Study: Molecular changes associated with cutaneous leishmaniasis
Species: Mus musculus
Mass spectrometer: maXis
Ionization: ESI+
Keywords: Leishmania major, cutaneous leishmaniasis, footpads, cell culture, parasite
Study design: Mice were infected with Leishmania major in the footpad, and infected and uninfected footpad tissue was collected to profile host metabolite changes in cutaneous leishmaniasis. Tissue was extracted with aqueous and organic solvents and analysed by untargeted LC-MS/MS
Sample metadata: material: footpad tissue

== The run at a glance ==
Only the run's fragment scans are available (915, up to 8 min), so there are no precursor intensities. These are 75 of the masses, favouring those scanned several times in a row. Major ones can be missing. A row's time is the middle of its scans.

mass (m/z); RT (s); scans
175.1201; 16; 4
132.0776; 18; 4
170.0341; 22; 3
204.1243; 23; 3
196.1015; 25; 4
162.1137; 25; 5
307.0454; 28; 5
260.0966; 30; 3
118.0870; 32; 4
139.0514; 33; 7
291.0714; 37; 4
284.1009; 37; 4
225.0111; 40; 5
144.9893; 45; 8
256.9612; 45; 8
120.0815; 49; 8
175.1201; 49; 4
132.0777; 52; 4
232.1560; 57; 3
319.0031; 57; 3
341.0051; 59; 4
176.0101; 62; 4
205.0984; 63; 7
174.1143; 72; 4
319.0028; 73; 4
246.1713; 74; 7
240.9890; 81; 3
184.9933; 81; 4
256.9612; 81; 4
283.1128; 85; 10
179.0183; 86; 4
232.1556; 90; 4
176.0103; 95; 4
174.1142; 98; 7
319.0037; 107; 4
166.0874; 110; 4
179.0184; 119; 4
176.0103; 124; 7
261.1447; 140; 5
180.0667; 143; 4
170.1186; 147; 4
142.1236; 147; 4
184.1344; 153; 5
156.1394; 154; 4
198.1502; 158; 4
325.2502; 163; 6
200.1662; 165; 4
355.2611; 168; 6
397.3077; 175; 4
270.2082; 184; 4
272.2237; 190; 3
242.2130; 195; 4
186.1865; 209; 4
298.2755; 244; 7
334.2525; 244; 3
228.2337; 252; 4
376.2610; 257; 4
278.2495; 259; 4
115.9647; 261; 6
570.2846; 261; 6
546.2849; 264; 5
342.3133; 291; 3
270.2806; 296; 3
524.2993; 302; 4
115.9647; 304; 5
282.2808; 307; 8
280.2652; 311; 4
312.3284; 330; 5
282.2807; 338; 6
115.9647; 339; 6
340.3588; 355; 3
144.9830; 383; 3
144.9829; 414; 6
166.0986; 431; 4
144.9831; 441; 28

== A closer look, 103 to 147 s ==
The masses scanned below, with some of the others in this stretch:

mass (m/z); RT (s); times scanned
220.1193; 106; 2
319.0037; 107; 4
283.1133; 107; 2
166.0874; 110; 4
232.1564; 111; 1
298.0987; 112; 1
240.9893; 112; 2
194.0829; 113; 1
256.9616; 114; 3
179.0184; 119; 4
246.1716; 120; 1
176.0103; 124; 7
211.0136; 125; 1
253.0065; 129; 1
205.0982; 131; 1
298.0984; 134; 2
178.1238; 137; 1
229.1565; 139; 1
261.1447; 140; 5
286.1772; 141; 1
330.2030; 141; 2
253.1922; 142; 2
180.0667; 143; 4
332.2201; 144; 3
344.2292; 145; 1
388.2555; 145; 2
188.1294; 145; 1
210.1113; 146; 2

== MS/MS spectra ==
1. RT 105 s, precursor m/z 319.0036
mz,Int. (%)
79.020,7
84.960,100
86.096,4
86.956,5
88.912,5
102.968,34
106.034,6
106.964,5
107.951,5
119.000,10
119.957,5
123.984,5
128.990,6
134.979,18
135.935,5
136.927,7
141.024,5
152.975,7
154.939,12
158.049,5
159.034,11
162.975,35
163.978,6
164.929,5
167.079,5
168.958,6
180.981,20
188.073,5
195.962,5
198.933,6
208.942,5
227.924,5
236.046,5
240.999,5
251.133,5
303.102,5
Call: Reads as inorganic or metal-containing ion. This scan alone may not settle the call.

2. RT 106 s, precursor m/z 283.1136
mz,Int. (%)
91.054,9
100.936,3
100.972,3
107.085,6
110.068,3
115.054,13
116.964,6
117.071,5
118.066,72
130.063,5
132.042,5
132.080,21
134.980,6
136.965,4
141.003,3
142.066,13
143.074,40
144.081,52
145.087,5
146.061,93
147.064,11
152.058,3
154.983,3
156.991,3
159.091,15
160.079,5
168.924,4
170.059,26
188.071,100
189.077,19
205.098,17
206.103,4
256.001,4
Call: Small ions: 118.066 C8H8N+, 117.071 C9H9+, 115.054 C9H7+, 107.085 C8H11+, 91.054 C7H7+.

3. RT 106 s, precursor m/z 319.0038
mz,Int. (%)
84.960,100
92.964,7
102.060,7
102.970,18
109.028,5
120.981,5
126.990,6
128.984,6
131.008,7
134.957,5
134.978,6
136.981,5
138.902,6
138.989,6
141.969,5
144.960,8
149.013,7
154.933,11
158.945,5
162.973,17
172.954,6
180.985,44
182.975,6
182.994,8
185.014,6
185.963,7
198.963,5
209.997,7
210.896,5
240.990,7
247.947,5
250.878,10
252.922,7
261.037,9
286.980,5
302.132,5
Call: Reads as inorganic or metal-containing ion. This scan alone may not settle the call.

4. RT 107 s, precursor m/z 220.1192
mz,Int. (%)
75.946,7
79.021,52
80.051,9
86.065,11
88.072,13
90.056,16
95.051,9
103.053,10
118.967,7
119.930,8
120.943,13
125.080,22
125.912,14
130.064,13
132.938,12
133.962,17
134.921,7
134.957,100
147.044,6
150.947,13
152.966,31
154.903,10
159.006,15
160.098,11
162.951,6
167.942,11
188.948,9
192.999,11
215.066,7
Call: Tentative composition C9H18NO5+. Some main peaks are unassigned, so the spectrum may be mixed.

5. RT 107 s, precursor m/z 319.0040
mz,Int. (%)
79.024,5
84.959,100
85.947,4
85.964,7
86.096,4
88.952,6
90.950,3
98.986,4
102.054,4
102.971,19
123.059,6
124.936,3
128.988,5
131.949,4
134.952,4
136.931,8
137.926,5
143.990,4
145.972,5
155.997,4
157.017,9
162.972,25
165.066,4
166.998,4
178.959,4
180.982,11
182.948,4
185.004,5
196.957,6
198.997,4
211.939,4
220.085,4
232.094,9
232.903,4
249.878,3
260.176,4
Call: Reads as inorganic or metal-containing ion. This scan alone may not settle the call.

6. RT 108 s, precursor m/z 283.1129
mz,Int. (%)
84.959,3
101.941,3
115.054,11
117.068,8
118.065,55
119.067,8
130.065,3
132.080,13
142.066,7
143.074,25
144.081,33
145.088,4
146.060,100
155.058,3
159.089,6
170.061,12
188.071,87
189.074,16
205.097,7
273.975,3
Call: Small ions: 144.081 C10H10N+, 118.065 C8H8N+, 115.054 C9H7+. Formula candidates: C13H19N2O3S+ 0.48.

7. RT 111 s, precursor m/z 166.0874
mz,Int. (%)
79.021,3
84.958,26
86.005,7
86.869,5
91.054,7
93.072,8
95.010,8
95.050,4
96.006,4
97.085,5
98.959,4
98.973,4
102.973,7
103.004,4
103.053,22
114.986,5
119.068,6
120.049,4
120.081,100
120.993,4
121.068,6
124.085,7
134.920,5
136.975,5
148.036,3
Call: Ion C9H12NO2+, likely [M+H]+ of C9H11NO2; structure open.
Peak formulas, by exact mass: 91.054 = C7H7+ (loss of C2H5NO2) | 95.050 = C6H7O+ (loss of C3H5NO) | 120.081 = C8H10N+ (loss of CH2O2)
Structure candidates, most likely first: Phenylalanine, NC(Cc1ccccc1)C(=O)O as [M+H]+ 10% | Cinnamic acid, O=C(O)C=Cc1ccccc1 as [M+NH4]+ 6% | other 84%

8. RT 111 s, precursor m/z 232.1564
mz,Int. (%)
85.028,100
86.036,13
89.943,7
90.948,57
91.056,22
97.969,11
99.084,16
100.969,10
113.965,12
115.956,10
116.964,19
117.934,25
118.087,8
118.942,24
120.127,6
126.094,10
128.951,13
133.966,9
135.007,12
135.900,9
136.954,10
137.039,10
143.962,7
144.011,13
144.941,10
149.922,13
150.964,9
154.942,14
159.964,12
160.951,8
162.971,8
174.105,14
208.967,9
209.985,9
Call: Tentative composition C11H22NO4+. Some main peaks are unassigned, so the spectrum may be mixed.

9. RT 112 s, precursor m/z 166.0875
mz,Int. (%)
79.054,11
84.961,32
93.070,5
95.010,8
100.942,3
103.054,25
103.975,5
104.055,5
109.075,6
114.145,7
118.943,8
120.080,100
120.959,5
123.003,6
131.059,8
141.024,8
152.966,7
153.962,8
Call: Ion C9H12NO2+, likely [M+H]+ of C9H11NO2; structure open. This scan alone may not settle the call.
Peak formulas, by exact mass: 79.054 = C6H7+ (loss of C3H5NO2) | 93.070 = C7H9+ (loss of C2H3NO2) | 103.054 = C8H7+ (loss of CH5NO2) | 120.080 = C8H10N+ (loss of CH2O2)
Structure candidates, most likely first: Phenylalanine, NC(Cc1ccccc1)C(=O)O as [M+H]+ 9% | Cinnamic acid, O=C(O)C=Cc1ccccc1 as [M+NH4]+ 6% | other 85%

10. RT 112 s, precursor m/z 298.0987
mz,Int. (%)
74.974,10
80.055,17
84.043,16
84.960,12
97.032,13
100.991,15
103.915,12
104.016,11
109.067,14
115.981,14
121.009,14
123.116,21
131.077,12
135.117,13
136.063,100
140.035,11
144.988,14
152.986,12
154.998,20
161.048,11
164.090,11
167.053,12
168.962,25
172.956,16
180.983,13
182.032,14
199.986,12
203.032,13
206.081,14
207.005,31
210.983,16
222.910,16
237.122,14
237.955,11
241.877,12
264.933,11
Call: Tentative composition C11H16N5O3S+.

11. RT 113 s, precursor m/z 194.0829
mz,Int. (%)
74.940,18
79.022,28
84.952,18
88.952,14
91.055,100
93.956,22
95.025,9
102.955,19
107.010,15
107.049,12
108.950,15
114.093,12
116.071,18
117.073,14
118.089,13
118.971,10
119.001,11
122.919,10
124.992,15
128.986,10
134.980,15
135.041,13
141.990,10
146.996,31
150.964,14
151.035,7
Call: Ion C10H12NO3+, likely [M+H]+ of C10H11NO3; structure open. Some main peaks are unassigned, so the spectrum may be mixed.

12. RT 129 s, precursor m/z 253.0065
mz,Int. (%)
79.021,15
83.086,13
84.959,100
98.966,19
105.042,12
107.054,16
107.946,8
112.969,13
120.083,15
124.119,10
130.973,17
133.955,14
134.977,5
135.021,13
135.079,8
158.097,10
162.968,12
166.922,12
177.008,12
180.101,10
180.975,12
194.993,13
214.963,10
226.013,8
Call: Unknown.

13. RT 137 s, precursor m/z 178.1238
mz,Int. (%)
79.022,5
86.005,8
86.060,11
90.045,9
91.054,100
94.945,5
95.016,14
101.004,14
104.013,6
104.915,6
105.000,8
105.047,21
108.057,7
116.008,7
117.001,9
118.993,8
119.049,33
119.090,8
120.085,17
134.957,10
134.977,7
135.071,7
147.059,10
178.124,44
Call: Ion C11H16NO+, likely [M+H]+ of C11H15NO; structure open.
Peak formulas, by exact mass: 86.060 = C4H8NO+ (loss of C7H8) | 91.054 = C7H7+ (loss of C4H9NO) | 119.049 = C8H7O+ (loss of C3H9N) | 178.124 = precursor

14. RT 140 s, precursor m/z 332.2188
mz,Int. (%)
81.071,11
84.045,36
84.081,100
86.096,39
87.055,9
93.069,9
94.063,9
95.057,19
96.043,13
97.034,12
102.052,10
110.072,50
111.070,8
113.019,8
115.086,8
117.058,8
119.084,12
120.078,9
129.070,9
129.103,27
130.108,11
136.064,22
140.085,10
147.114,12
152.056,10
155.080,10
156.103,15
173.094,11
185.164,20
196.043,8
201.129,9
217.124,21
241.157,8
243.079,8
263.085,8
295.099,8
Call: Tentative composition C15H30N3O5+. This spectrum alone may not be enough to confirm it.
Peak formulas, by exact mass: 81.071 = C6H9+ | 84.045 = C4H6NO+ | 84.081 = C5H10N+ | 86.096 = C5H12N+ | 87.055 = C3H7N2O+ | 93.069 = C7H9+ | 110.072 = C5H8N3+ | 115.086 = C5H11N2O+ | 129.070 = C10H9+ | 129.103 = C6H13N2O+ | 136.064 = C7H8N2O+• | 147.114 = C6H15N2O2+ | 152.056 = C4H10NO5+ | 173.094 = C10H11N3+• | 185.164 = C10H21N2O+ | 201.129 = C14H17O+ | 217.124 = C14H17O2+

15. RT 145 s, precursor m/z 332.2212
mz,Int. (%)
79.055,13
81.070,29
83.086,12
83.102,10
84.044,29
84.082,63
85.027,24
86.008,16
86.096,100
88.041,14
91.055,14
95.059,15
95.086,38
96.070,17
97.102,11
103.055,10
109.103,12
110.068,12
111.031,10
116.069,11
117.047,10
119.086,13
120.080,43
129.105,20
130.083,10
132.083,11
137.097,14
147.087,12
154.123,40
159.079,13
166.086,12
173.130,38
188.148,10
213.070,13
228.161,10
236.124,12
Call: Tentative composition C15H30N3O5+. This spectrum alone may not be enough to confirm it.
Peak formulas, by exact mass: 79.055 = C6H7+ | 81.070 = C6H9+ | 83.086 = C6H11+ | 84.044 = C4H6NO+ | 84.082 = C5H10N+ | 86.096 = C5H12N+ | 88.041 = C3H6NO2+ | 91.055 = C7H7+ | 95.086 = C7H11+ | 97.102 = C7H13+ | 103.055 = C8H7+ | 109.103 = C8H13+ | 119.086 = C9H11+ | 120.080 = C8H10N+ | 137.097 = C9H13O+ | 154.123 = C9H16NO+ | 159.079 = C9H9N3+• | 166.086 = C9H12NO2+ | 173.130 = C8H17N2O2+ | 228.161 = C12H22NO3+ | 236.124 = C8H18N3O5+ (loss of C7H12)

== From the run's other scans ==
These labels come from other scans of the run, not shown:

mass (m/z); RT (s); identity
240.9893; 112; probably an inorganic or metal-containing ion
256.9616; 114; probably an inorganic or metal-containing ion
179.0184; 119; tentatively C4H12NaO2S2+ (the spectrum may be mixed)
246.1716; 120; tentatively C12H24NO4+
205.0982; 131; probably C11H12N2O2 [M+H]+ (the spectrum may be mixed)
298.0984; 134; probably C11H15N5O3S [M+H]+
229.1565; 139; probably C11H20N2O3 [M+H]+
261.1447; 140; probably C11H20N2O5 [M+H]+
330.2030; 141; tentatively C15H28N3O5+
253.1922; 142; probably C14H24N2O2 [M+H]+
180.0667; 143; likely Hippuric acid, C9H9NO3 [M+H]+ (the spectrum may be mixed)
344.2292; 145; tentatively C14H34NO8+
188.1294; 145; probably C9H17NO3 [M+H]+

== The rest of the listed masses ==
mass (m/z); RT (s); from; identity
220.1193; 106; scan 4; tentatively C9H18NO5+ (the spectrum may be mixed)
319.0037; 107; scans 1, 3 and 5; probably an inorganic or metal-containing ion
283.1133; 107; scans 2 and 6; unknown
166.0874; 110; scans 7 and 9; probably C9H11NO2 [M+H]+
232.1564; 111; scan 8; tentatively C11H22NO4+ (the spectrum may be mixed)
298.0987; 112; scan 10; tentatively C11H16N5O3S+
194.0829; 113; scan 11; probably C10H11NO3 [M+H]+ (the spectrum may be mixed)
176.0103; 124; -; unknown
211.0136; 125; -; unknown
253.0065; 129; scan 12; unknown
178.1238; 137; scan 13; probably C11H15NO [M+H]+
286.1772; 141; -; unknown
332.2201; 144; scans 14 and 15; tentatively C15H30N3O5+
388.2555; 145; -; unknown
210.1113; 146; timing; probably [M+Na]+ of the molecule that gives 188.1294 (C9H17NO3)

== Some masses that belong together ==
- At 145 s, 2 masses probably come from one molecule, C9H17NO3: 188.1294 [M+H]+ and 210.1113 [M+Na]+.